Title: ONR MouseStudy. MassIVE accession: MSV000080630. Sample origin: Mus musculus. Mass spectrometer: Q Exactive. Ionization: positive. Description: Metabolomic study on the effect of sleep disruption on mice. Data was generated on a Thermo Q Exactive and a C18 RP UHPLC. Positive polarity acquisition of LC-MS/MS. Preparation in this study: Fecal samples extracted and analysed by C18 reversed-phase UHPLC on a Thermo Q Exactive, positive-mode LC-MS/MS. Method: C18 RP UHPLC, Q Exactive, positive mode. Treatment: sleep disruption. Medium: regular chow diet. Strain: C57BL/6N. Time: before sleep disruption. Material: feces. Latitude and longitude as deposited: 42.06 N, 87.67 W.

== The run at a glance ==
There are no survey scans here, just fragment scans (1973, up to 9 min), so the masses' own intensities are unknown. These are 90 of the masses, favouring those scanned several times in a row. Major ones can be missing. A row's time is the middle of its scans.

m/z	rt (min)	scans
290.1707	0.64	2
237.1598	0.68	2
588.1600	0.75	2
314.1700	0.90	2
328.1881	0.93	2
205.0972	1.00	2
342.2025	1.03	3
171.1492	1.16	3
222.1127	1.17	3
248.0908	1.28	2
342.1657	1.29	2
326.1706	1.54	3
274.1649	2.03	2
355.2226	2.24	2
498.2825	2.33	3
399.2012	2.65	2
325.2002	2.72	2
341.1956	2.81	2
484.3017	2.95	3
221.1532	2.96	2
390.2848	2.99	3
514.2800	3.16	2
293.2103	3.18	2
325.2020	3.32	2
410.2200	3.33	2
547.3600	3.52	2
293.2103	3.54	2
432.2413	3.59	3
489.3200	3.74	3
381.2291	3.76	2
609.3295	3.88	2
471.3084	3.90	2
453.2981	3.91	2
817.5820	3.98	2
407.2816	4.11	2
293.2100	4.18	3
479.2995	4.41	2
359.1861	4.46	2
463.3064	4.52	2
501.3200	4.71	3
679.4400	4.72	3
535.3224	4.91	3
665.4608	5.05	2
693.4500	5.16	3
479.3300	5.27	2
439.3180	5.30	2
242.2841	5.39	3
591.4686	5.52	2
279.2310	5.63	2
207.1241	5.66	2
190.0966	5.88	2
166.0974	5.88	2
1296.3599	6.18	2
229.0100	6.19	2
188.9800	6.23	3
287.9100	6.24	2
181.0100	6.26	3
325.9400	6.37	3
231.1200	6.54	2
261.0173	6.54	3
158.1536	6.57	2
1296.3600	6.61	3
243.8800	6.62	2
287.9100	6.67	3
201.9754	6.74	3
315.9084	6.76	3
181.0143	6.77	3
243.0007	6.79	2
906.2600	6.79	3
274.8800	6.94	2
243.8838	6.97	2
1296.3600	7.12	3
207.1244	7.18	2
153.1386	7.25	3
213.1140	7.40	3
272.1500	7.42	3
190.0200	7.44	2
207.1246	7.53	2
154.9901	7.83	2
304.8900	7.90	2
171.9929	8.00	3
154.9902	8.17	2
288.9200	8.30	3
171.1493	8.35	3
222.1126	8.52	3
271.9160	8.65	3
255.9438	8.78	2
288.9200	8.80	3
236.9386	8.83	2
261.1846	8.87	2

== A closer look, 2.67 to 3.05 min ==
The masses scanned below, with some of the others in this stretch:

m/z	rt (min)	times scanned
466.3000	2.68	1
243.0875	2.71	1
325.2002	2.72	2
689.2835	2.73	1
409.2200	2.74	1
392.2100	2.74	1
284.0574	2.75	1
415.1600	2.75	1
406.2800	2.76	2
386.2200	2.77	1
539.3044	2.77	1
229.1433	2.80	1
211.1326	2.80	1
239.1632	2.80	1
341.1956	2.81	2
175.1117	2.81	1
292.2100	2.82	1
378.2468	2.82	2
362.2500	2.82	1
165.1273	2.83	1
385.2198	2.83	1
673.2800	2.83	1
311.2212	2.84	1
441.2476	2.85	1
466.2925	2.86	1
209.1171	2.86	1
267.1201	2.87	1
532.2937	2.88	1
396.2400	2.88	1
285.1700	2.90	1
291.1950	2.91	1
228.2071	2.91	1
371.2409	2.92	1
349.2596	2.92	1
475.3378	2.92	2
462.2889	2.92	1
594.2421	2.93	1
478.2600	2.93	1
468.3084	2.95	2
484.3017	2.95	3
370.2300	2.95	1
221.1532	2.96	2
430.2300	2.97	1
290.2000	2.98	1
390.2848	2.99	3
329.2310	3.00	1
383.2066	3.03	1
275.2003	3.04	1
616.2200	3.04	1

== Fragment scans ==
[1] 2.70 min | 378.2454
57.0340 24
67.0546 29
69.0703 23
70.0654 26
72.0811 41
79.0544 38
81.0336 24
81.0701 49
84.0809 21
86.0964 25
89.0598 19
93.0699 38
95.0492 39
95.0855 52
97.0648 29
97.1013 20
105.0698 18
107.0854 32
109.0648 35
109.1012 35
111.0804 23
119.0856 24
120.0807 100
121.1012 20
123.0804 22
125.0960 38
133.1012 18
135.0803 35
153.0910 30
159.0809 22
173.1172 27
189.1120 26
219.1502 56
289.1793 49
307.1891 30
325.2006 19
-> Tentative composition C18H36NO7+.
Annotated peaks:
- m/z 325.2006 C18H29O5+ (2 H2O + NH3 lost)
- m/z 307.1891 C18H27O4+
- m/z 289.1793 C18H25O3+
- m/z 189.1120 C9H17O4+
- m/z 173.1172 C9H17O3+
- m/z 159.0809 C11H11O+
- m/z 153.0910 C9H13O2+
- m/z 135.0803 C9H11O+
- m/z 125.0960 C8H13O+
- m/z 123.0804 C8H11O+
- m/z 119.0856 C9H11+
- m/z 111.0804 C7H11O+
- m/z 109.1012 C8H13+
- m/z 109.0648 C7H9O+
- m/z 107.0854 C8H11+
- m/z 105.0698 C8H9+
- m/z 97.1013 C7H13+
- m/z 97.0648 C6H9O+
- m/z 95.0855 C7H11+
- m/z 95.0492 C6H7O+
- m/z 93.0699 C7H9+
- m/z 89.0598 C4H9O2+
- m/z 81.0701 C6H9+
- m/z 81.0336 C5H5O+
- m/z 79.0544 C6H7+
- m/z 69.0703 C5H9+
- m/z 67.0546 C5H7+
- m/z 57.0340 C3H5O+

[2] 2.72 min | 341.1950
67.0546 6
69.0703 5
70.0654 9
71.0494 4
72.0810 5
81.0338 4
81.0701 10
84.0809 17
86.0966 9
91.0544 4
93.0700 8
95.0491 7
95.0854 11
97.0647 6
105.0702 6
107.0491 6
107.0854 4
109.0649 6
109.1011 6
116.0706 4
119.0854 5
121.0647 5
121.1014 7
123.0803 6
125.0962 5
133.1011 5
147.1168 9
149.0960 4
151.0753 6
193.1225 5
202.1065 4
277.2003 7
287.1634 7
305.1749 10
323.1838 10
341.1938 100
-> Mass differences fit H2O to 323.1838, 2 H2O to 305.1749, 3 H2O to 287.1634. By mass alone: 147.1168 C11H15+, 119.0854 C9H11+, 116.0706 C5H10NO2+, 109.1011 C8H13+, 107.0854 C8H11+, 105.0702 C8H9+, 95.0854 C7H11+, 93.0700 C7H9+, 91.0544 C7H7+, 86.0966 C5H12N+, 84.0809 C5H10N+, 81.0701 C6H9+, 81.0338 C5H5O+, 72.0810 C4H10N+, 71.0494 C4H7O+, 70.0654 C4H8N+, 69.0703 C5H9+, 67.0546 C5H7+. Often a marker: 91.0544 (benzyl or tropylium), 86.0966 (leucine or isoleucine immonium), 84.0809 (lysine or pipecolate immonium); isomers are possible. No formula scored well. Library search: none.

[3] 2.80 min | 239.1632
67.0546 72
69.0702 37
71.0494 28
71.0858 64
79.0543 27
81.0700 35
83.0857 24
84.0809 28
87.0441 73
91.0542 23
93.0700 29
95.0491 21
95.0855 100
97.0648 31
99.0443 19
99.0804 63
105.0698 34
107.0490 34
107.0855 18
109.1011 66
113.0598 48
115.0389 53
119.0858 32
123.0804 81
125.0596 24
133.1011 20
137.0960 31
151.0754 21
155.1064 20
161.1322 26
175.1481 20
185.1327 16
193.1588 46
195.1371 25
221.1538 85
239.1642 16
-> Mass differences fit H2O to 221.1538, CH2O2 to 193.1588, 3 H2O to 185.1327, CH2O2 + H2O to 175.1481. By mass alone: 161.1322 C12H17+, 119.0858 C9H11+, 115.0389 C5H7O3+, 109.1011 C8H13+, 107.0855 C8H11+, 105.0698 C8H9+, 99.0443 C5H7O2+, 95.0855 C7H11+, 93.0700 C7H9+, 91.0542 C7H7+, 87.0441 C4H7O2+, 83.0857 C6H11+, 81.0700 C6H9+, 79.0543 C6H7+, 71.0858 C5H11+, 71.0494 C4H7O+, 69.0702 C5H9+, 67.0546 C5H7+. Often a marker: 91.0542 (benzyl or tropylium); isomers are possible. No formula scored well. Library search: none.

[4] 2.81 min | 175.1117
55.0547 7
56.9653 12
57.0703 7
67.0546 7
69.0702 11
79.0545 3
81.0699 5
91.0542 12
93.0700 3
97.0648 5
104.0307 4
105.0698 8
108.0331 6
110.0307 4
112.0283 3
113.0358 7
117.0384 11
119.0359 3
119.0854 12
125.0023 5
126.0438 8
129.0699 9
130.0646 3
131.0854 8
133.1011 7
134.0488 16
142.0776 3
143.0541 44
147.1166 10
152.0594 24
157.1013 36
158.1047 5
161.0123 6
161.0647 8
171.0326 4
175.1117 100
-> Tentative composition C12H15O+. May be an in-source fragment.

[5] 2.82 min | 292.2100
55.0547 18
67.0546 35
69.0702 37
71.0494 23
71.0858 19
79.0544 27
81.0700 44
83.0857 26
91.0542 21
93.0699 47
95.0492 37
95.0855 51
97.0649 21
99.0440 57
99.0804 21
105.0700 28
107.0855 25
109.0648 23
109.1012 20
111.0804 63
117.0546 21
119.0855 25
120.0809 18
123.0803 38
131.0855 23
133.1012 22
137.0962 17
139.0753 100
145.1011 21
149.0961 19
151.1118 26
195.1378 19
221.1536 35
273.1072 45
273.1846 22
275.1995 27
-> Tentatively the lipid FA 14:1;O3 (C14H26O5, [M+NH4]+).
Annotated peaks:
- m/z 221.1536 C14H21O2+
- m/z 195.1378 C12H19O2+
- m/z 151.1118 C10H15O+
- m/z 149.0961 C10H13O+
- m/z 145.1011 C11H13+
- m/z 139.0753 C8H11O2+
- m/z 137.0962 C9H13O+
- m/z 131.0855 C10H11+
- m/z 123.0803 C8H11O+
- m/z 119.0855 C9H11+
- m/z 117.0546 C5H9O3+
- m/z 111.0804 C7H11O+
- m/z 109.1012 C8H13+
- m/z 109.0648 C7H9O+
- m/z 107.0855 C8H11+
- m/z 105.0700 C8H9+
- m/z 99.0804 C6H11O+
- m/z 99.0440 C5H7O2+
- m/z 97.0649 C6H9O+
- m/z 95.0855 C7H11+
- m/z 95.0492 C6H7O+
- m/z 93.0699 C7H9+
- m/z 91.0542 C7H7+
- m/z 83.0857 C6H11+
- m/z 81.0700 C6H9+
- m/z 79.0544 C6H7+
- m/z 71.0858 C5H11+
- m/z 71.0494 C4H7O+
- m/z 69.0702 C5H9+
- m/z 67.0546 C5H7+
- m/z 55.0547 C4H7+

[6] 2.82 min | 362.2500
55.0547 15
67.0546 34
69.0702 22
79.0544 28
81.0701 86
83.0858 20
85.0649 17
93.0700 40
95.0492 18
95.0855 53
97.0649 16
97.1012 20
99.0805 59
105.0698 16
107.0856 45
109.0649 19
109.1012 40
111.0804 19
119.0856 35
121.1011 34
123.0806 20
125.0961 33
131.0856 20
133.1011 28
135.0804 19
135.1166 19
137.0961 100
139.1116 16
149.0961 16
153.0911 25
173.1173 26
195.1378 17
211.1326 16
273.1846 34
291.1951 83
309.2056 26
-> By mass alone: 135.1166 C10H15+, 131.0856 C10H11+, 119.0856 C9H11+, 109.1012 C8H13+, 107.0856 C8H11+, 105.0698 C8H9+, 97.1012 C7H13+, 95.0855 C7H11+, 93.0700 C7H9+, 83.0858 C6H11+, 81.0701 C6H9+, 79.0544 C6H7+, 69.0702 C5H9+, 67.0546 C5H7+, 55.0547 C4H7+. No formula scored well. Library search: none.

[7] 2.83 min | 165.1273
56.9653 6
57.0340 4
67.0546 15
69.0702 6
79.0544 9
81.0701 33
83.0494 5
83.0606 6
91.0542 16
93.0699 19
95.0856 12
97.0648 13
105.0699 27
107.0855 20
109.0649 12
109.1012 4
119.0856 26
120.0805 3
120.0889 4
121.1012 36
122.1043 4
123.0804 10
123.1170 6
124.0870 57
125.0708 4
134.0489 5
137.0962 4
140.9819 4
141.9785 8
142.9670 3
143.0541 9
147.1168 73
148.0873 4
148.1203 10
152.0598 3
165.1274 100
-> Composition C11H17O+; not identified further. May be an in-source fragment.
Annotated peaks:
- m/z 165.1274 C11H17O+ precursor
- m/z 147.1168 C11H15+ (H2O lost)
- m/z 137.0962 C9H13O+ (C2H4 lost)
- m/z 123.1170 C9H15+ (C2H2O lost)
- m/z 123.0804 C8H11O+ (C3H6 lost)
- m/z 119.0856 C9H11+ (C2H6O lost)
- m/z 109.1012 C8H13+ (C3H4O lost)
- m/z 109.0649 C7H9O+ (C4H8 lost)
- m/z 107.0855 C8H11+ (C3H6O lost)
- m/z 105.0699 C8H9+ (C3H8O lost)
- m/z 97.0648 C6H9O+ (C5H8 lost)
- m/z 95.0856 C7H11+ (C4H6O lost)
- m/z 93.0699 C7H9+ (C4H8O lost)
- m/z 91.0542 C7H7+ (C4H10O lost)
- m/z 83.0494 C5H7O+ (C6H10 lost)
- m/z 81.0701 C6H9+ (C5H8O lost)
- m/z 79.0544 C6H7+ (C5H10O lost)
- m/z 69.0702 C5H9+ (C6H8O lost)
- m/z 67.0546 C5H7+ (C6H10O lost)
- m/z 57.0340 C3H5O+

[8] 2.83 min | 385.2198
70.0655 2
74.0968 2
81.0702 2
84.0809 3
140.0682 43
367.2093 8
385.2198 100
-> Composition C18H34NaO7+; not identified further. This ion alone may not settle the call.

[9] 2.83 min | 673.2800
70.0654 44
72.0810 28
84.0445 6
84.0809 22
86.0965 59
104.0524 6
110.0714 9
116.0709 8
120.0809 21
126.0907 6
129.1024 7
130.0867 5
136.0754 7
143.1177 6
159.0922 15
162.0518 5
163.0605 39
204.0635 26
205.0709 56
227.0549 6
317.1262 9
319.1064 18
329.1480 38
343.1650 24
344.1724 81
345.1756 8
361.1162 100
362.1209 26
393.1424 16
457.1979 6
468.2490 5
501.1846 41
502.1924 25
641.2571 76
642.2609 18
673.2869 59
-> Mass differences fit CH4O to 641.2571. By mass alone: 120.0809 C8H10N+, 116.0709 C5H10NO2+, 86.0965 C5H12N+, 84.0809 C5H10N+, 84.0445 C4H6NO+, 72.0810 C4H10N+, 70.0654 C4H8N+. Often a marker: 120.0809 (phenylalanine immonium), 84.0809 (lysine or pipecolate immonium), 70.0654 (proline immonium); isomers are possible. No formula scored well. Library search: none.

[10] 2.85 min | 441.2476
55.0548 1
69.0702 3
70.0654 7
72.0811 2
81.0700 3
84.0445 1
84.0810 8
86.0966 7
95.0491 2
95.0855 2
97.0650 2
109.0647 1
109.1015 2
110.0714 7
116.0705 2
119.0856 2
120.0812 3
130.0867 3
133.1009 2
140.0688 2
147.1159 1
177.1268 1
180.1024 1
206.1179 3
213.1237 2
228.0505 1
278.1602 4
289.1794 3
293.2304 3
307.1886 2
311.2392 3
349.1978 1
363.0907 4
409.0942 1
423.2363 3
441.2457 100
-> Mass differences fit H2O to 423.2363. By mass alone: 130.0867 C6H12NO2+, 120.0812 C8H10N+, 119.0856 C9H11+, 116.0705 C5H10NO2+, 109.1015 C8H13+, 95.0855 C7H11+, 86.0966 C5H12N+, 84.0810 C5H10N+, 84.0445 C4H6NO+, 81.0700 C6H9+, 72.0811 C4H10N+, 70.0654 C4H8N+, 69.0702 C5H9+, 55.0548 C4H7+. Often a marker: 120.0812 (phenylalanine immonium), 86.0966 (leucine or isoleucine immonium), 84.0810 (lysine or pipecolate immonium); isomers are possible. No formula scored well. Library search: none.

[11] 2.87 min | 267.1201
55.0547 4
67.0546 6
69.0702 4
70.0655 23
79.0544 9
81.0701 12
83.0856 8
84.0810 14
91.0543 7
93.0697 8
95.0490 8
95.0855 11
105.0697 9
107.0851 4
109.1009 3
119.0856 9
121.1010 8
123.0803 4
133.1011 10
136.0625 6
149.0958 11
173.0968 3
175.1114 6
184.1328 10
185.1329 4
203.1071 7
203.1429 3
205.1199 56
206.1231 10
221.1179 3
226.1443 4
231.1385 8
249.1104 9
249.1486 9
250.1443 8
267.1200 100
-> Mass differences fit H2O to 249.1104. By mass alone: 109.1009 C8H13+, 107.0851 C8H11+, 105.0697 C8H9+, 95.0855 C7H11+, 93.0697 C7H9+, 91.0543 C7H7+, 84.0810 C5H10N+, 83.0856 C6H11+, 81.0701 C6H9+, 79.0544 C6H7+, 70.0655 C4H8N+, 69.0702 C5H9+, 67.0546 C5H7+, 55.0547 C4H7+. Often a marker: 84.0810 (lysine or pipecolate immonium), 70.0655 (proline immonium); isomers are possible. No formula scored well. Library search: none.

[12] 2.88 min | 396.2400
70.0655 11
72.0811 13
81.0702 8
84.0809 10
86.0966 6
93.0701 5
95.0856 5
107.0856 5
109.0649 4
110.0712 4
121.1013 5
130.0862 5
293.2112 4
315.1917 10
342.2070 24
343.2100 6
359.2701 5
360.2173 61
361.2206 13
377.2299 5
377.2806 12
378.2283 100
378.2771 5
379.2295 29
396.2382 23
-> Mass differences fit H2O to 378.2283, 3 H2O to 342.2070. Ranked ion formulas (unconfirmed): C21H34NO6+, score 0.55. Assuming C21H34NO6+: peaks explained: 378.2283 C21H32NO5+, 360.2173 C21H30NO4+, 342.2070 C21H28NO3+, 293.2112 C18H29O3+, 130.0862 C6H12NO2+, 109.0649 C7H9O+, 107.0856 C8H11+, 95.0856 C7H11+, 93.0701 C7H9+, 86.0966 C5H12N+, 84.0809 C5H10N+, 81.0702 C6H9+, 72.0811 C4H10N+, 70.0655 C4H8N+. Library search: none.

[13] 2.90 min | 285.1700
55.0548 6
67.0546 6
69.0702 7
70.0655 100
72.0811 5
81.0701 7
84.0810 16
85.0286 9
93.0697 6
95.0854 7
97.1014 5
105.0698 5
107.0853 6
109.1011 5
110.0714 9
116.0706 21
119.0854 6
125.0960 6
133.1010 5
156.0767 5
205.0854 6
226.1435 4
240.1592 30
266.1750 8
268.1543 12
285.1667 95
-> By mass alone: 119.0854 C9H11+, 109.1011 C8H13+, 107.0853 C8H11+, 105.0698 C8H9+, 97.1014 C7H13+, 95.0854 C7H11+, 93.0697 C7H9+, 85.0286 C4H5O2+, 84.0810 C5H10N+, 81.0701 C6H9+, 72.0811 C4H10N+, 70.0655 C4H8N+, 69.0702 C5H9+, 67.0546 C5H7+, 55.0548 C4H7+. Often a marker: 84.0810 (lysine or pipecolate immonium), 70.0655 (proline immonium); isomers are possible. No formula scored well. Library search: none.

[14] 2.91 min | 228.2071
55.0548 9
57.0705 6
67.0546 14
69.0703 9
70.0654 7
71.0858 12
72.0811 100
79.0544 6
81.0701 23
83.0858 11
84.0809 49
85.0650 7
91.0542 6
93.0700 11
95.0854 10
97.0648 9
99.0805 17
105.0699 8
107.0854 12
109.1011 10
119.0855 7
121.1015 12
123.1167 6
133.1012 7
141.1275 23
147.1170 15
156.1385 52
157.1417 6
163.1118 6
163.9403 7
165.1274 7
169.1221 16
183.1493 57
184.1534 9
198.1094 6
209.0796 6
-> Composition C12H26N3O+; not identified further. This scan alone may not settle the call.
Annotated peaks:
- m/z 183.1493 C10H19N2O+ (C2H7N lost)
- m/z 156.1385 C9H18NO+ (C3H8N2 lost)
- m/z 141.1275 C9H17O+ (C3H9N3 lost)
- m/z 123.1167 C9H15+
- m/z 119.0855 C9H11+
- m/z 109.1011 C8H13+
- m/z 107.0854 C8H11+
- m/z 105.0699 C8H9+
- m/z 99.0805 C6H11O+
- m/z 97.0648 C6H9O+
- m/z 95.0854 C7H11+
- m/z 93.0700 C7H9+
- m/z 91.0542 C7H7+
- m/z 85.0650 C5H9O+
- m/z 84.0809 C5H10N+
- m/z 83.0858 C6H11+
- m/z 81.0701 C6H9+
- m/z 79.0544 C6H7+
- m/z 72.0811 C4H10N+
- m/z 71.0858 C5H11+
- m/z 70.0654 C4H8N+
- m/z 69.0703 C5H9+
- m/z 67.0546 C5H7+
- m/z 57.0705 C4H9+
- m/z 55.0548 C4H7+

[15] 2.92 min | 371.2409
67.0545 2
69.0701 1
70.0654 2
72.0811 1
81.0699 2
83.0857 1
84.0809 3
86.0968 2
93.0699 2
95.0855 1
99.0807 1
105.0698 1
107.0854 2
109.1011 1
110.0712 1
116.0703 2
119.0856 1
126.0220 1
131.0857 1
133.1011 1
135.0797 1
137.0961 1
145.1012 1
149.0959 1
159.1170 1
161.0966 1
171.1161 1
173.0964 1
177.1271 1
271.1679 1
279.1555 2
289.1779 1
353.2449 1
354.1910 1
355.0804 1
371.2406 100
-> By mass alone: 159.1170 C12H15+, 145.1012 C11H13+, 131.0857 C10H11+, 119.0856 C9H11+, 116.0703 C5H10NO2+, 109.1011 C8H13+, 107.0854 C8H11+, 105.0698 C8H9+, 95.0855 C7H11+, 93.0699 C7H9+, 86.0968 C5H12N+, 84.0809 C5H10N+, 83.0857 C6H11+, 81.0699 C6H9+, 72.0811 C4H10N+, 70.0654 C4H8N+, 69.0701 C5H9+, 67.0545 C5H7+. Often a marker: 86.0968 (leucine or isoleucine immonium), 84.0809 (lysine or pipecolate immonium), 70.0654 (proline immonium); isomers are possible. No formula scored well. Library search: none.

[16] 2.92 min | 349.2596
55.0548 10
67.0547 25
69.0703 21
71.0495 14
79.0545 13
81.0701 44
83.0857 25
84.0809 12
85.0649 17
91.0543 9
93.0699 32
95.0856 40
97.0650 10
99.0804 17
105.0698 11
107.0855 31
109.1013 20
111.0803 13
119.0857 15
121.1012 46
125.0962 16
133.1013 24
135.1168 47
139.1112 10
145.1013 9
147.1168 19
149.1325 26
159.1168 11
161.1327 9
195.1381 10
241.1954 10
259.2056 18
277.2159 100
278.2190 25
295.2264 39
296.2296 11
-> By mass alone: 161.1327 C12H17+, 159.1168 C12H15+, 149.1325 C11H17+, 147.1168 C11H15+, 145.1013 C11H13+, 135.1168 C10H15+, 119.0857 C9H11+, 109.1013 C8H13+, 107.0855 C8H11+, 105.0698 C8H9+, 95.0856 C7H11+, 93.0699 C7H9+, 91.0543 C7H7+, 84.0809 C5H10N+, 83.0857 C6H11+, 81.0701 C6H9+, 79.0545 C6H7+, 71.0495 C4H7O+, 69.0703 C5H9+, 67.0547 C5H7+, 55.0548 C4H7+. No formula scored well. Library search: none.

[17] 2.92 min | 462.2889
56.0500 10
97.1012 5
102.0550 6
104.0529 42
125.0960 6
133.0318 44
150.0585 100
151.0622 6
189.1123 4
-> Tentative composition C23H44NO6S+.
Annotated peaks:
- m/z 189.1123 C9H17O4+
- m/z 150.0585 C5H12NO2S+
- m/z 133.0318 C5H9O2S+
- m/z 125.0960 C8H13O+
- m/z 104.0529 C4H10NS+
- m/z 102.0550 C4H8NO2+
- m/z 97.1012 C7H13+
- m/z 56.0500 C3H6N+

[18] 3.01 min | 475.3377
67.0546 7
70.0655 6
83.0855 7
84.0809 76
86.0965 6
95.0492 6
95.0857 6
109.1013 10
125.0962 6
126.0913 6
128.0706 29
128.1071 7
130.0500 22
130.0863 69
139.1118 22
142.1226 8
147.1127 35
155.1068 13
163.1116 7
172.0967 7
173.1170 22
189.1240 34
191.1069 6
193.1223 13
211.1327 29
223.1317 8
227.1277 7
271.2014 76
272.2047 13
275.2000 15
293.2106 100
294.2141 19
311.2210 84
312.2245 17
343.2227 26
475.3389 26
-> Tentative composition C24H47N2O7+.
Annotated peaks:
- m/z 475.3389 C24H47N2O7+ precursor
- m/z 343.2227 C17H31N2O5+
- m/z 311.2210 C18H31O4+
- m/z 271.2014 C14H27N2O3+
- m/z 227.1277 C12H19O4+
- m/z 223.1317 C13H19O3+
- m/z 211.1327 C12H19O3+
- m/z 193.1223 C12H17O2+
- m/z 191.1069 C12H15O2+
- m/z 189.1240 C8H17N2O3+
- m/z 173.1170 C9H17O3+
- m/z 172.0967 C8H14NO3+
- m/z 163.1116 C11H15O+
- m/z 155.1068 C9H15O2+
- m/z 147.1127 C6H15N2O2+
- m/z 142.1226 C8H16NO+
- m/z 139.1118 C9H15O+
- m/z 130.0863 C6H12NO2+
- m/z 130.0500 C5H8NO3+
- m/z 128.1071 C7H14NO+
- m/z 128.0706 C6H10NO2+
- m/z 126.0913 C7H12NO+
- m/z 125.0962 C8H13O+
- m/z 109.1013 C8H13+
- m/z 95.0857 C7H11+
- m/z 95.0492 C6H7O+
- m/z 86.0965 C5H12N+
- m/z 84.0809 C5H10N+
- m/z 83.0855 C6H11+
- m/z 70.0655 C4H8N+
- m/z 67.0546 C5H7+

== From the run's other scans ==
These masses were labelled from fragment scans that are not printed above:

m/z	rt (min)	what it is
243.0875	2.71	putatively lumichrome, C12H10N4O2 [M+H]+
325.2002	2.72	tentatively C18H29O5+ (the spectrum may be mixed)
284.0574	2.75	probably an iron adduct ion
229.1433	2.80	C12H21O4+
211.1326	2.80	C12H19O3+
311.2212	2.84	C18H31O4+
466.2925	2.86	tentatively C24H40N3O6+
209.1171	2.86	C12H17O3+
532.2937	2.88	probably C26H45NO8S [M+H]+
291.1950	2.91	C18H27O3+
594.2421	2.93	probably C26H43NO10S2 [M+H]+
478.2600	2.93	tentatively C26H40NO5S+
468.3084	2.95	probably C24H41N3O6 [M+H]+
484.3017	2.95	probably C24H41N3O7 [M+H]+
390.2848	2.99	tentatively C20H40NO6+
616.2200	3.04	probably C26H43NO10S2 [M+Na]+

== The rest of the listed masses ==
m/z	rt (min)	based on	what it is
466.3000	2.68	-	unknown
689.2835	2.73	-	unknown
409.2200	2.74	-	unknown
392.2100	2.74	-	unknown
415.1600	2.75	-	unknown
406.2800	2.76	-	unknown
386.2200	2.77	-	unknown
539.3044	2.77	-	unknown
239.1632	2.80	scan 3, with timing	probably [M+H-2H2O]+ of the molecule that gives 292.2100 (tentatively FA 14:1;O3)
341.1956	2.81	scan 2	unknown
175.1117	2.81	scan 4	tentatively C12H15O+
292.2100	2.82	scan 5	tentatively FA 14:1;O3, C14H26O5 [M+NH4]+
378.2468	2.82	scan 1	tentatively C18H36NO7+
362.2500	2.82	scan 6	unknown
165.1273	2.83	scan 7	C11H17O+
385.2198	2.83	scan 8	probably C18H34NaO7+
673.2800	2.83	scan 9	unknown
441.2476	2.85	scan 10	unknown
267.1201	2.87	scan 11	unknown
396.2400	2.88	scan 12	unknown
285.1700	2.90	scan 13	unknown
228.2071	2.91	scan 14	probably C12H26N3O+
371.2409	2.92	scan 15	unknown
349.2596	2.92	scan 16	unknown
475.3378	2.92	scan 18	tentatively C24H47N2O7+
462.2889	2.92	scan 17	tentatively C23H44NO6S+
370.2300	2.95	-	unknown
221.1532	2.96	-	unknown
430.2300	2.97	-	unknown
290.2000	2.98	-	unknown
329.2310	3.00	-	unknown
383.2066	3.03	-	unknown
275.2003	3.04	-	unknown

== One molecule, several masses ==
- At 2.82 min, 2 masses probably come from one molecule, tentatively FA 14:1;O3 (C14H26O5): 292.2100 [M+NH4]+ and 239.1632 [M+H-2H2O]+.